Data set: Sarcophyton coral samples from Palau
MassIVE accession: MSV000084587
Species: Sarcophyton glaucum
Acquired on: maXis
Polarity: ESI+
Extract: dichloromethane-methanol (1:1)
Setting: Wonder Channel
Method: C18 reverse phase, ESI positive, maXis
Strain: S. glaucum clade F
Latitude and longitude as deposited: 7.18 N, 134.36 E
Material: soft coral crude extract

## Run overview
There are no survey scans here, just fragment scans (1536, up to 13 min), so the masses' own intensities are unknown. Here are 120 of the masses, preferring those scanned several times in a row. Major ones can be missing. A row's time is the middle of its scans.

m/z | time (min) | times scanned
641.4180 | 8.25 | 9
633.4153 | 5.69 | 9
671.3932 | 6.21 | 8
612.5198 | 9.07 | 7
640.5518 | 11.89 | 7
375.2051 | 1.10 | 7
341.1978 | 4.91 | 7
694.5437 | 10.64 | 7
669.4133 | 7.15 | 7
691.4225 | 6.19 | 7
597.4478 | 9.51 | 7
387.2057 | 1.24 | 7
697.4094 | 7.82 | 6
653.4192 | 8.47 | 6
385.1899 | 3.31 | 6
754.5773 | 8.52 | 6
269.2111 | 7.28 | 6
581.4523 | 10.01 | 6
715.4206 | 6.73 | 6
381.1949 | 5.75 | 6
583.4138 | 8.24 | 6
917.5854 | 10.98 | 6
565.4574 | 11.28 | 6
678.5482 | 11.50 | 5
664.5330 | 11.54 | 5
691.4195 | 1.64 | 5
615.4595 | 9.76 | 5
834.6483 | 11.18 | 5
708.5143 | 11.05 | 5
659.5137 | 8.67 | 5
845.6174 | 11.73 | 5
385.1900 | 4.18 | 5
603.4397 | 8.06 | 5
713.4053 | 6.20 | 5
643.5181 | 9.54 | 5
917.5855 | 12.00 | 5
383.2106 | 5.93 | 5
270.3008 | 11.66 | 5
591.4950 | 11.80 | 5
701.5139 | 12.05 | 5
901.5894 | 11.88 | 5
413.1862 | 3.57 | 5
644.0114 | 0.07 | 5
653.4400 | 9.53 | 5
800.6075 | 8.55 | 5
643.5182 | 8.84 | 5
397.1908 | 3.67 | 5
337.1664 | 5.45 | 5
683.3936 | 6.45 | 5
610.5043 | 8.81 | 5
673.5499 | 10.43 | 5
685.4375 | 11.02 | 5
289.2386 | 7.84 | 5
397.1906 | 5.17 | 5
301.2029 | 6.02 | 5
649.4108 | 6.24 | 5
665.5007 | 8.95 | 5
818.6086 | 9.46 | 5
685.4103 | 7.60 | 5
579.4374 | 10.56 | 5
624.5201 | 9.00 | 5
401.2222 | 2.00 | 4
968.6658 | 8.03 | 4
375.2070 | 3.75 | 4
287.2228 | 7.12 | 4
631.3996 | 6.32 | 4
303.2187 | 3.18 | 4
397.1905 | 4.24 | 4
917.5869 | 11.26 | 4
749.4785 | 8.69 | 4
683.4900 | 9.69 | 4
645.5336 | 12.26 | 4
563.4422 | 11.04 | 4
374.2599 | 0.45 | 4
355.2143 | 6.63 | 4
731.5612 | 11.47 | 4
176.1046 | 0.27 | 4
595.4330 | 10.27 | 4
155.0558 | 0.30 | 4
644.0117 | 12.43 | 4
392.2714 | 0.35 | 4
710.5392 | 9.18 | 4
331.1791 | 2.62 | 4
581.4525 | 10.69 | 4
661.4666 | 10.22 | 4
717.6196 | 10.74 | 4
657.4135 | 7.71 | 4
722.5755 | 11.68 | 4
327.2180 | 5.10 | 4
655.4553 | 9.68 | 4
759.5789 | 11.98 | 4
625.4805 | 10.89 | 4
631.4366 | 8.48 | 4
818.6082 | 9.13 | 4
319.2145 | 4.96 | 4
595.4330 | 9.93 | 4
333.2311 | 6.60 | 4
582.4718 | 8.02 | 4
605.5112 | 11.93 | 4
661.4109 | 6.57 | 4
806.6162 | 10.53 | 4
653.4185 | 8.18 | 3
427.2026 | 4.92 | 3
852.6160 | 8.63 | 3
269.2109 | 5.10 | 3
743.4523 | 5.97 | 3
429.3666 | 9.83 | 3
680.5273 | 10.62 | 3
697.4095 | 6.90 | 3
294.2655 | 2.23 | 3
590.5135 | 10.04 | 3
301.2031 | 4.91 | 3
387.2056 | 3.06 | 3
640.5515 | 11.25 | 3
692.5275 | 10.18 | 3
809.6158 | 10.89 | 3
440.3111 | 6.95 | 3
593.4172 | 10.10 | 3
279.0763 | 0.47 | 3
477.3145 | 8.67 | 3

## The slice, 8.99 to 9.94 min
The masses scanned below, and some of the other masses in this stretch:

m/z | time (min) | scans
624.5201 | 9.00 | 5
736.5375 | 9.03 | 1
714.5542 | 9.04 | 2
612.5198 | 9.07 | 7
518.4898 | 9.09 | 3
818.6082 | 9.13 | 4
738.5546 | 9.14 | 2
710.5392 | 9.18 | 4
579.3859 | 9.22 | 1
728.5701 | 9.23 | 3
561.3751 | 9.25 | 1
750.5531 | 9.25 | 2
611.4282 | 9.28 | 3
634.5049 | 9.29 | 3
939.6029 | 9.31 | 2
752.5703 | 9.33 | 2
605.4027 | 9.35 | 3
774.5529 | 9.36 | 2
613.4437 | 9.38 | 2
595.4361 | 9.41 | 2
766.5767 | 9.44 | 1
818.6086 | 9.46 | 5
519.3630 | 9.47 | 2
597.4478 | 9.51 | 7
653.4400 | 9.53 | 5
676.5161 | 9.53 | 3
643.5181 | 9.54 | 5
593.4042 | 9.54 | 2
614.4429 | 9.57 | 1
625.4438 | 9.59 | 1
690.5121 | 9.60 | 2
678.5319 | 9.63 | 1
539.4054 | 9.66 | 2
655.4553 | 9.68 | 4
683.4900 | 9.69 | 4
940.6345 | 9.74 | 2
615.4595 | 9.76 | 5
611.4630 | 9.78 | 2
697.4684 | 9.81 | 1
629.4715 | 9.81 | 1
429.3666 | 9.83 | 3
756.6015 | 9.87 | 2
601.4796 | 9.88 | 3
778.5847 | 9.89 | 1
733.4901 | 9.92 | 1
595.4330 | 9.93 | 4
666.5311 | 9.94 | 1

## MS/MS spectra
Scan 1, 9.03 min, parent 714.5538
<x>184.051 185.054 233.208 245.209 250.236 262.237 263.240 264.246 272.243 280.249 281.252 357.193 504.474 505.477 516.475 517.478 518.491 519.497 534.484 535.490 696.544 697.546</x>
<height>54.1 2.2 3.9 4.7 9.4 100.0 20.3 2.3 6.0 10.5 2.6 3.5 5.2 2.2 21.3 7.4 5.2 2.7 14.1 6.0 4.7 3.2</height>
Likely the lipid HexCer 34:2;O3 (C40H75NO9, [M+H]+). Estimated probability 0.76.
Peak assignments:
  262.237 = C14H32NO3+

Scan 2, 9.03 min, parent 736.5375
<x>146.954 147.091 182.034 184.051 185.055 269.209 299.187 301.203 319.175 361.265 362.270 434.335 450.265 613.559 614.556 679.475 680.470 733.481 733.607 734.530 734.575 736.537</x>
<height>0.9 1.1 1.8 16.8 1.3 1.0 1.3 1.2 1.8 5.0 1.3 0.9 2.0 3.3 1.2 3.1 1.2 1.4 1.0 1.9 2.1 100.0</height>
Comes out with scan 1, and the two masses fit one molecule, C40H75NO9, as [M+H]+ there and [M+Na]+ here. That would make the ion C40H75NNaO9+.

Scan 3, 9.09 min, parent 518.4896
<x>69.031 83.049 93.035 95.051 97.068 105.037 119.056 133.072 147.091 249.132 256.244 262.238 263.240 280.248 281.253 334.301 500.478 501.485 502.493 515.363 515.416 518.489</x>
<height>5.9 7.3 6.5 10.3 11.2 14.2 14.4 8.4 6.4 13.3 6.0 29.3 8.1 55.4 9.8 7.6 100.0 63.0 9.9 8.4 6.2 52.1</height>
Losses from the precursor: H2O to 500.478. Small ions: 83.049 C5H7O+.

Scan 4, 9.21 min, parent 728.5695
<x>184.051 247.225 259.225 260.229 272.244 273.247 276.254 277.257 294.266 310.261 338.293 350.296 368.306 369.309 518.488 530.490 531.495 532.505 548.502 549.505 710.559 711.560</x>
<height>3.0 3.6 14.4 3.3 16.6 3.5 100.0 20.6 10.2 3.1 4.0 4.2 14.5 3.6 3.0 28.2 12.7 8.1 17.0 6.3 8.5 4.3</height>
Likely the lipid HexCer 35:2;O3 (C41H77NO9, [M+H]+). A better scan would help confirm this. Estimated probability 0.74.
Peak assignments:
  276.254 = C15H34NO3+
  368.306 = C26H40O+•
  548.502 = C35H66NO3+
  710.559 = C41H76NO8+ loss of H2O

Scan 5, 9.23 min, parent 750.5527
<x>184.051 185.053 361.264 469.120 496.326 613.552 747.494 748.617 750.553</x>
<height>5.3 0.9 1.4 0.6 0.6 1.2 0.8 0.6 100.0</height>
Elutes with scan 4, and the two masses fit one molecule, C41H77NO9, as [M+H]+ there and [M+Na]+ here. A weak lead: HexCer 35:2;O3, C41H77NO9, [M+Na]+. This ion alone may not settle the call. Estimated probability 0.69.
Peak assignments:
  184.051 = C12H8O2+•
  496.326 = C27H46NO7+
  613.552 = C39H74NaO3+
  750.553 = C41H77NNaO9+ precursor

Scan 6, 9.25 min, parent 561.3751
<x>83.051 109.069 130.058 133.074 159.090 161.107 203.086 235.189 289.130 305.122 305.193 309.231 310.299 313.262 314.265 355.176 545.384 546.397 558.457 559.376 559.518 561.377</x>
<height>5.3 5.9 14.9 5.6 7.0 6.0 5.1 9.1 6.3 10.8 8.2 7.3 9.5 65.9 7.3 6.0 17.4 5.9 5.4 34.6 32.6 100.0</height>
Small ions: 161.107 C10H13N2+.

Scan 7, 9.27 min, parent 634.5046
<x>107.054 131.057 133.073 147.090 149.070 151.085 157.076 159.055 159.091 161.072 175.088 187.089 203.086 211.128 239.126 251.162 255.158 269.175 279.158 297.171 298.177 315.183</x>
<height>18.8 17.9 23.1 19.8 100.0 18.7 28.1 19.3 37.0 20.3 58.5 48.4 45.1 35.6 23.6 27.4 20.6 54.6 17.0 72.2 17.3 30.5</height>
Small ions: 157.076 C10H9N2+.

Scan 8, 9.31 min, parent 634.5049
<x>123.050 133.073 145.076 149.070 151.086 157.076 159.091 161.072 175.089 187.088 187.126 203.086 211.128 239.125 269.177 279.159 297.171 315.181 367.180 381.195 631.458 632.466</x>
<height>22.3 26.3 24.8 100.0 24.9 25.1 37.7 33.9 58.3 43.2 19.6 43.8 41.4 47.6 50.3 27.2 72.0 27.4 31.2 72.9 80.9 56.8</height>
Small ions: 157.076 C10H9N2+, 145.076 C9H9N2+.

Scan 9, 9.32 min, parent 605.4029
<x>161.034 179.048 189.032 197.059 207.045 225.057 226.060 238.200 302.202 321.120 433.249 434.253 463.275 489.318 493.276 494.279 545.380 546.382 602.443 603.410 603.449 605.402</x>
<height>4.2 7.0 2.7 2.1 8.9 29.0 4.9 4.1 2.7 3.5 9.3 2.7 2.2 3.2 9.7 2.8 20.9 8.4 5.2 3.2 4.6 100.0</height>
Losses from the precursor: C2H4O2 to 545.380.

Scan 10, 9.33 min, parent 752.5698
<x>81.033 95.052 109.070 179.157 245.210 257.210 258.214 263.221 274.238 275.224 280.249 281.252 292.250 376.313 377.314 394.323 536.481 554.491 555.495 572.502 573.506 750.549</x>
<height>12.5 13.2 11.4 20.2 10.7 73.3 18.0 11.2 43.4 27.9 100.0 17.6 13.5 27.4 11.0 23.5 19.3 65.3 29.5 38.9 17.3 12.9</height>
Best ion formula, uncertain: C43H78NO9+. This ion alone may not settle the call.

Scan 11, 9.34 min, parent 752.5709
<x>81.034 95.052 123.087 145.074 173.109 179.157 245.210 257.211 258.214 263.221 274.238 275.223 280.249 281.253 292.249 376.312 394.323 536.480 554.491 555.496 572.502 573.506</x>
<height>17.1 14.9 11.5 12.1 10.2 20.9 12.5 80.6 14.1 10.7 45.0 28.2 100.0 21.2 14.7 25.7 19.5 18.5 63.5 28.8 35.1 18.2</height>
Best ion formula, uncertain: C43H78NO9+. This ion alone may not settle the call. Estimated probability 0.59.
Peak assignments:
  81.034 = C5H5O+
  257.211 = C15H29O3+
  263.221 = C14H31O4+
  274.238 = C15H32NO3+
  292.249 = C15H34NO4+
  376.312 = C28H40+•
  394.323 = C28H42O+•
  572.502 = C37H66NO3+

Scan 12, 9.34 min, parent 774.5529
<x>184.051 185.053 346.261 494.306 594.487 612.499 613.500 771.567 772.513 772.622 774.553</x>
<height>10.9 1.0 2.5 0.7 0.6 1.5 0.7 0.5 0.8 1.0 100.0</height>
Likely the lipid HexCer 37:4;O3 (C43H77NO9, [M+Na]+). A better scan would help confirm this. Estimated probability 0.75.
Peak assignments:
  184.051 = C12H8O2+•
  594.487 = C37H65NNaO3+
  612.499 = C39H66NO4+
  774.553 = C43H77NNaO9+ precursor

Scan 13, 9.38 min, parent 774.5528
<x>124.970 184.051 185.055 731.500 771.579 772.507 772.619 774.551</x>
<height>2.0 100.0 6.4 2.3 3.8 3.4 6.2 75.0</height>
Best ion formula, uncertain: C43H77NNaO9+. A better scan would help confirm this.

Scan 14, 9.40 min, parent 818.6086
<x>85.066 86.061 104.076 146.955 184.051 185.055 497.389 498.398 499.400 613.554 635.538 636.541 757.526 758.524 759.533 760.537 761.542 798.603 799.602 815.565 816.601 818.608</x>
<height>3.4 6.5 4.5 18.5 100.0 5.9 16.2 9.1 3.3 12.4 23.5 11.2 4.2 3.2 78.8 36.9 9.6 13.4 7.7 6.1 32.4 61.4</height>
Losses from the precursor: HF to 798.603, C3H9N to 759.533.

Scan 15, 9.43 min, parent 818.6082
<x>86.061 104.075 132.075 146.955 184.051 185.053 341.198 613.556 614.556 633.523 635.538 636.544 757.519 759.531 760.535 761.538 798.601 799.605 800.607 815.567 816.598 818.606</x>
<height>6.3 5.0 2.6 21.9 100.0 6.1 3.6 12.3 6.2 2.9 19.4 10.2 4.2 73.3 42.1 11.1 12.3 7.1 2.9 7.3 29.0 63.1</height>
Losses from the precursor: HF to 798.601, C3H9N to 759.531.

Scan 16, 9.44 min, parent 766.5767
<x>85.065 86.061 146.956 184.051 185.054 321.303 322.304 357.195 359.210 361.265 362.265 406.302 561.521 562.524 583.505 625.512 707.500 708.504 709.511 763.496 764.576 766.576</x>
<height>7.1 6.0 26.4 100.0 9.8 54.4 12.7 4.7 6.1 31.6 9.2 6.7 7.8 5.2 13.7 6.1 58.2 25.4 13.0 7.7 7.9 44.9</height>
Best ion formula, uncertain: C44H81NO7P+. This spectrum alone may not be enough to confirm it. Estimated probability 0.51.
Peak assignments:
  85.065 = C5H9O+
  184.051 = C12H8O2+•
  707.500 = C41H72O7P+ loss of C3H9N
  766.576 = C44H81NO7P+ precursor

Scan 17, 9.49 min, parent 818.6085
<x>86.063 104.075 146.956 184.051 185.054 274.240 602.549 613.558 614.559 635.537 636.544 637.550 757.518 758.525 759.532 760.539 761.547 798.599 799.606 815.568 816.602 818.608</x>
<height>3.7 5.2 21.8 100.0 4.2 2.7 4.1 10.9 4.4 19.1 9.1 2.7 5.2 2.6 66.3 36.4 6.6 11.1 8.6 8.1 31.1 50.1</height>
Losses from the precursor: HF to 798.599, C3H9N to 759.532.

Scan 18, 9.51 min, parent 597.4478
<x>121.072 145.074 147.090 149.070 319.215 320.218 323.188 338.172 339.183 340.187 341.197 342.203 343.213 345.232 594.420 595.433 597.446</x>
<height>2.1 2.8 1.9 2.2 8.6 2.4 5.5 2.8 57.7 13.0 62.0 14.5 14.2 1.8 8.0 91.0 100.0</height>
Ranked ion formulas (unconfirmed): C33H61N2O7+ 0.78. The first would be C33H60N2O7 as [M+H]+.

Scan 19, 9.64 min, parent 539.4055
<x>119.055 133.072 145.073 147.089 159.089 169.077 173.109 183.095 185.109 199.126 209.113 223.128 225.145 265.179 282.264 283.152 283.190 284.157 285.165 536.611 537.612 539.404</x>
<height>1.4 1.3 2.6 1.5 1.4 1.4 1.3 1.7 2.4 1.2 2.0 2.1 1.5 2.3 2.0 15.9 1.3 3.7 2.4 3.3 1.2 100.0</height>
Unassigned.

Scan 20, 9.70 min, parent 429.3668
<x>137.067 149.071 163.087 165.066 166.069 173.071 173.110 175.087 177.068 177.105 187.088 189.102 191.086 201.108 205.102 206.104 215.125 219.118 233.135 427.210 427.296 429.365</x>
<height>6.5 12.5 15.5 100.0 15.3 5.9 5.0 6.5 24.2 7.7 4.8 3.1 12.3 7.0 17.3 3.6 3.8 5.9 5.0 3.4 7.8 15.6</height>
Not annotated.

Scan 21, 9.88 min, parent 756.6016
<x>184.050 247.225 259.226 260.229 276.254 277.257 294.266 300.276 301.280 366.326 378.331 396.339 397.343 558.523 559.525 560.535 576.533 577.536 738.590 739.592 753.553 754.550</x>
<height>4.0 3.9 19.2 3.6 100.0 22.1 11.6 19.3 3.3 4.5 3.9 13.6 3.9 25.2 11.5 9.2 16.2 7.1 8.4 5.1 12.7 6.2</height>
Best ion formula, uncertain: C43H82NO9+. A better scan would help confirm this. Estimated probability 0.73.
Peak assignments:
  259.226 = C15H31O3+
  276.254 = C15H34NO3+
  396.339 = C28H44O+•
  576.533 = C37H70NO3+
  738.590 = C43H80NO8+ loss of H2O

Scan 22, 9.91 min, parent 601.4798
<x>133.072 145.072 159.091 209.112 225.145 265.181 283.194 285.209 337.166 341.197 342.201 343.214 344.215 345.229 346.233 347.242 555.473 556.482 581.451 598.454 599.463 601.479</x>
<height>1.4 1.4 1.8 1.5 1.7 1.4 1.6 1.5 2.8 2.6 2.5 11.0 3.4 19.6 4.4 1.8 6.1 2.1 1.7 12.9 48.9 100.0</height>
Losses from the precursor: CH2O2 to 555.473. Ranked ion formulas (unconfirmed): C33H65N2O7+ 0.37.

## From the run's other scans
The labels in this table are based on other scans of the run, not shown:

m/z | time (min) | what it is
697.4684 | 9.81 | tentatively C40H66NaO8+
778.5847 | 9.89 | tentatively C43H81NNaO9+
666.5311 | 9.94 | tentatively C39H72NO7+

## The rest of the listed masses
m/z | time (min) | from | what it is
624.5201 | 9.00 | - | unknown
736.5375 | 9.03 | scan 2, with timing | probably [M+Na]+ of the molecule that gives 714.5542 (likely HexCer 34:2;O3)
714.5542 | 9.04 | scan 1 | likely HexCer 34:2;O3, C40H75NO9 [M+H]+
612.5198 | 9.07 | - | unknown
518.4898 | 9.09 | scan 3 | unknown
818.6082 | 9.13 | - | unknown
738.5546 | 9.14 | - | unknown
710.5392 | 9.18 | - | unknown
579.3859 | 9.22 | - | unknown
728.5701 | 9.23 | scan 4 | likely HexCer 35:2;O3, C41H77NO9 [M+H]+
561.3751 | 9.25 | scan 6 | unknown
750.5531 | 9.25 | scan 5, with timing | probably [M+Na]+ of the molecule that gives 728.5701 (likely HexCer 35:2;O3)
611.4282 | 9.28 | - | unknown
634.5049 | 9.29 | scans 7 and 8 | unknown
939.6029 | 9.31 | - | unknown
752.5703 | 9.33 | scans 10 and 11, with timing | probably [M+H]+ of the molecule that gives 774.5529 (likely HexCer 37:4;O3)
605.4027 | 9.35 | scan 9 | unknown
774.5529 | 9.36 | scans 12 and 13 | likely HexCer 37:4;O3, C43H77NO9 [M+Na]+
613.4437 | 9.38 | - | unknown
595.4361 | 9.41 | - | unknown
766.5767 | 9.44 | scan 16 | tentatively C44H81NO7P+
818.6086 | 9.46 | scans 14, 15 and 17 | unknown
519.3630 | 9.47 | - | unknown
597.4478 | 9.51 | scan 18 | unknown
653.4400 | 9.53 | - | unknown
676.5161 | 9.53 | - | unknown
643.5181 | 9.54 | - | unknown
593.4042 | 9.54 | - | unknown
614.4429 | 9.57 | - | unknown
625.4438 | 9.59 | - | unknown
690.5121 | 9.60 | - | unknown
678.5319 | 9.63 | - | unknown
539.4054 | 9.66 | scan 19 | unknown
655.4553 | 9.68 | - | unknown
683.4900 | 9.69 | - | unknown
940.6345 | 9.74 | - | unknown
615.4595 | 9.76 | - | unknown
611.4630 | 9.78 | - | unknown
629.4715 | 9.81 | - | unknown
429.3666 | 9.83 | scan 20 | unknown
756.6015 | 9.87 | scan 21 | tentatively C43H82NO9+
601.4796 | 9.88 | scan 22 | unknown
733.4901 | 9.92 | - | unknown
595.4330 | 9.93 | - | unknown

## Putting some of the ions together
- At 9.04 min, 2 masses probably come from one molecule, likely HexCer 34:2;O3 (C40H75NO9): 714.5542 [M+H]+ and 736.5375 [M+Na]+.
- At 9.23 min, 2 masses probably come from one molecule, likely HexCer 35:2;O3 (C41H77NO9): 728.5701 [M+H]+ and 750.5531 [M+Na]+.
- At 9.36 min, 2 masses probably come from one molecule, likely HexCer 37:4;O3 (C43H77NO9): 774.5529 [M+Na]+ and 752.5703 [M+H]+.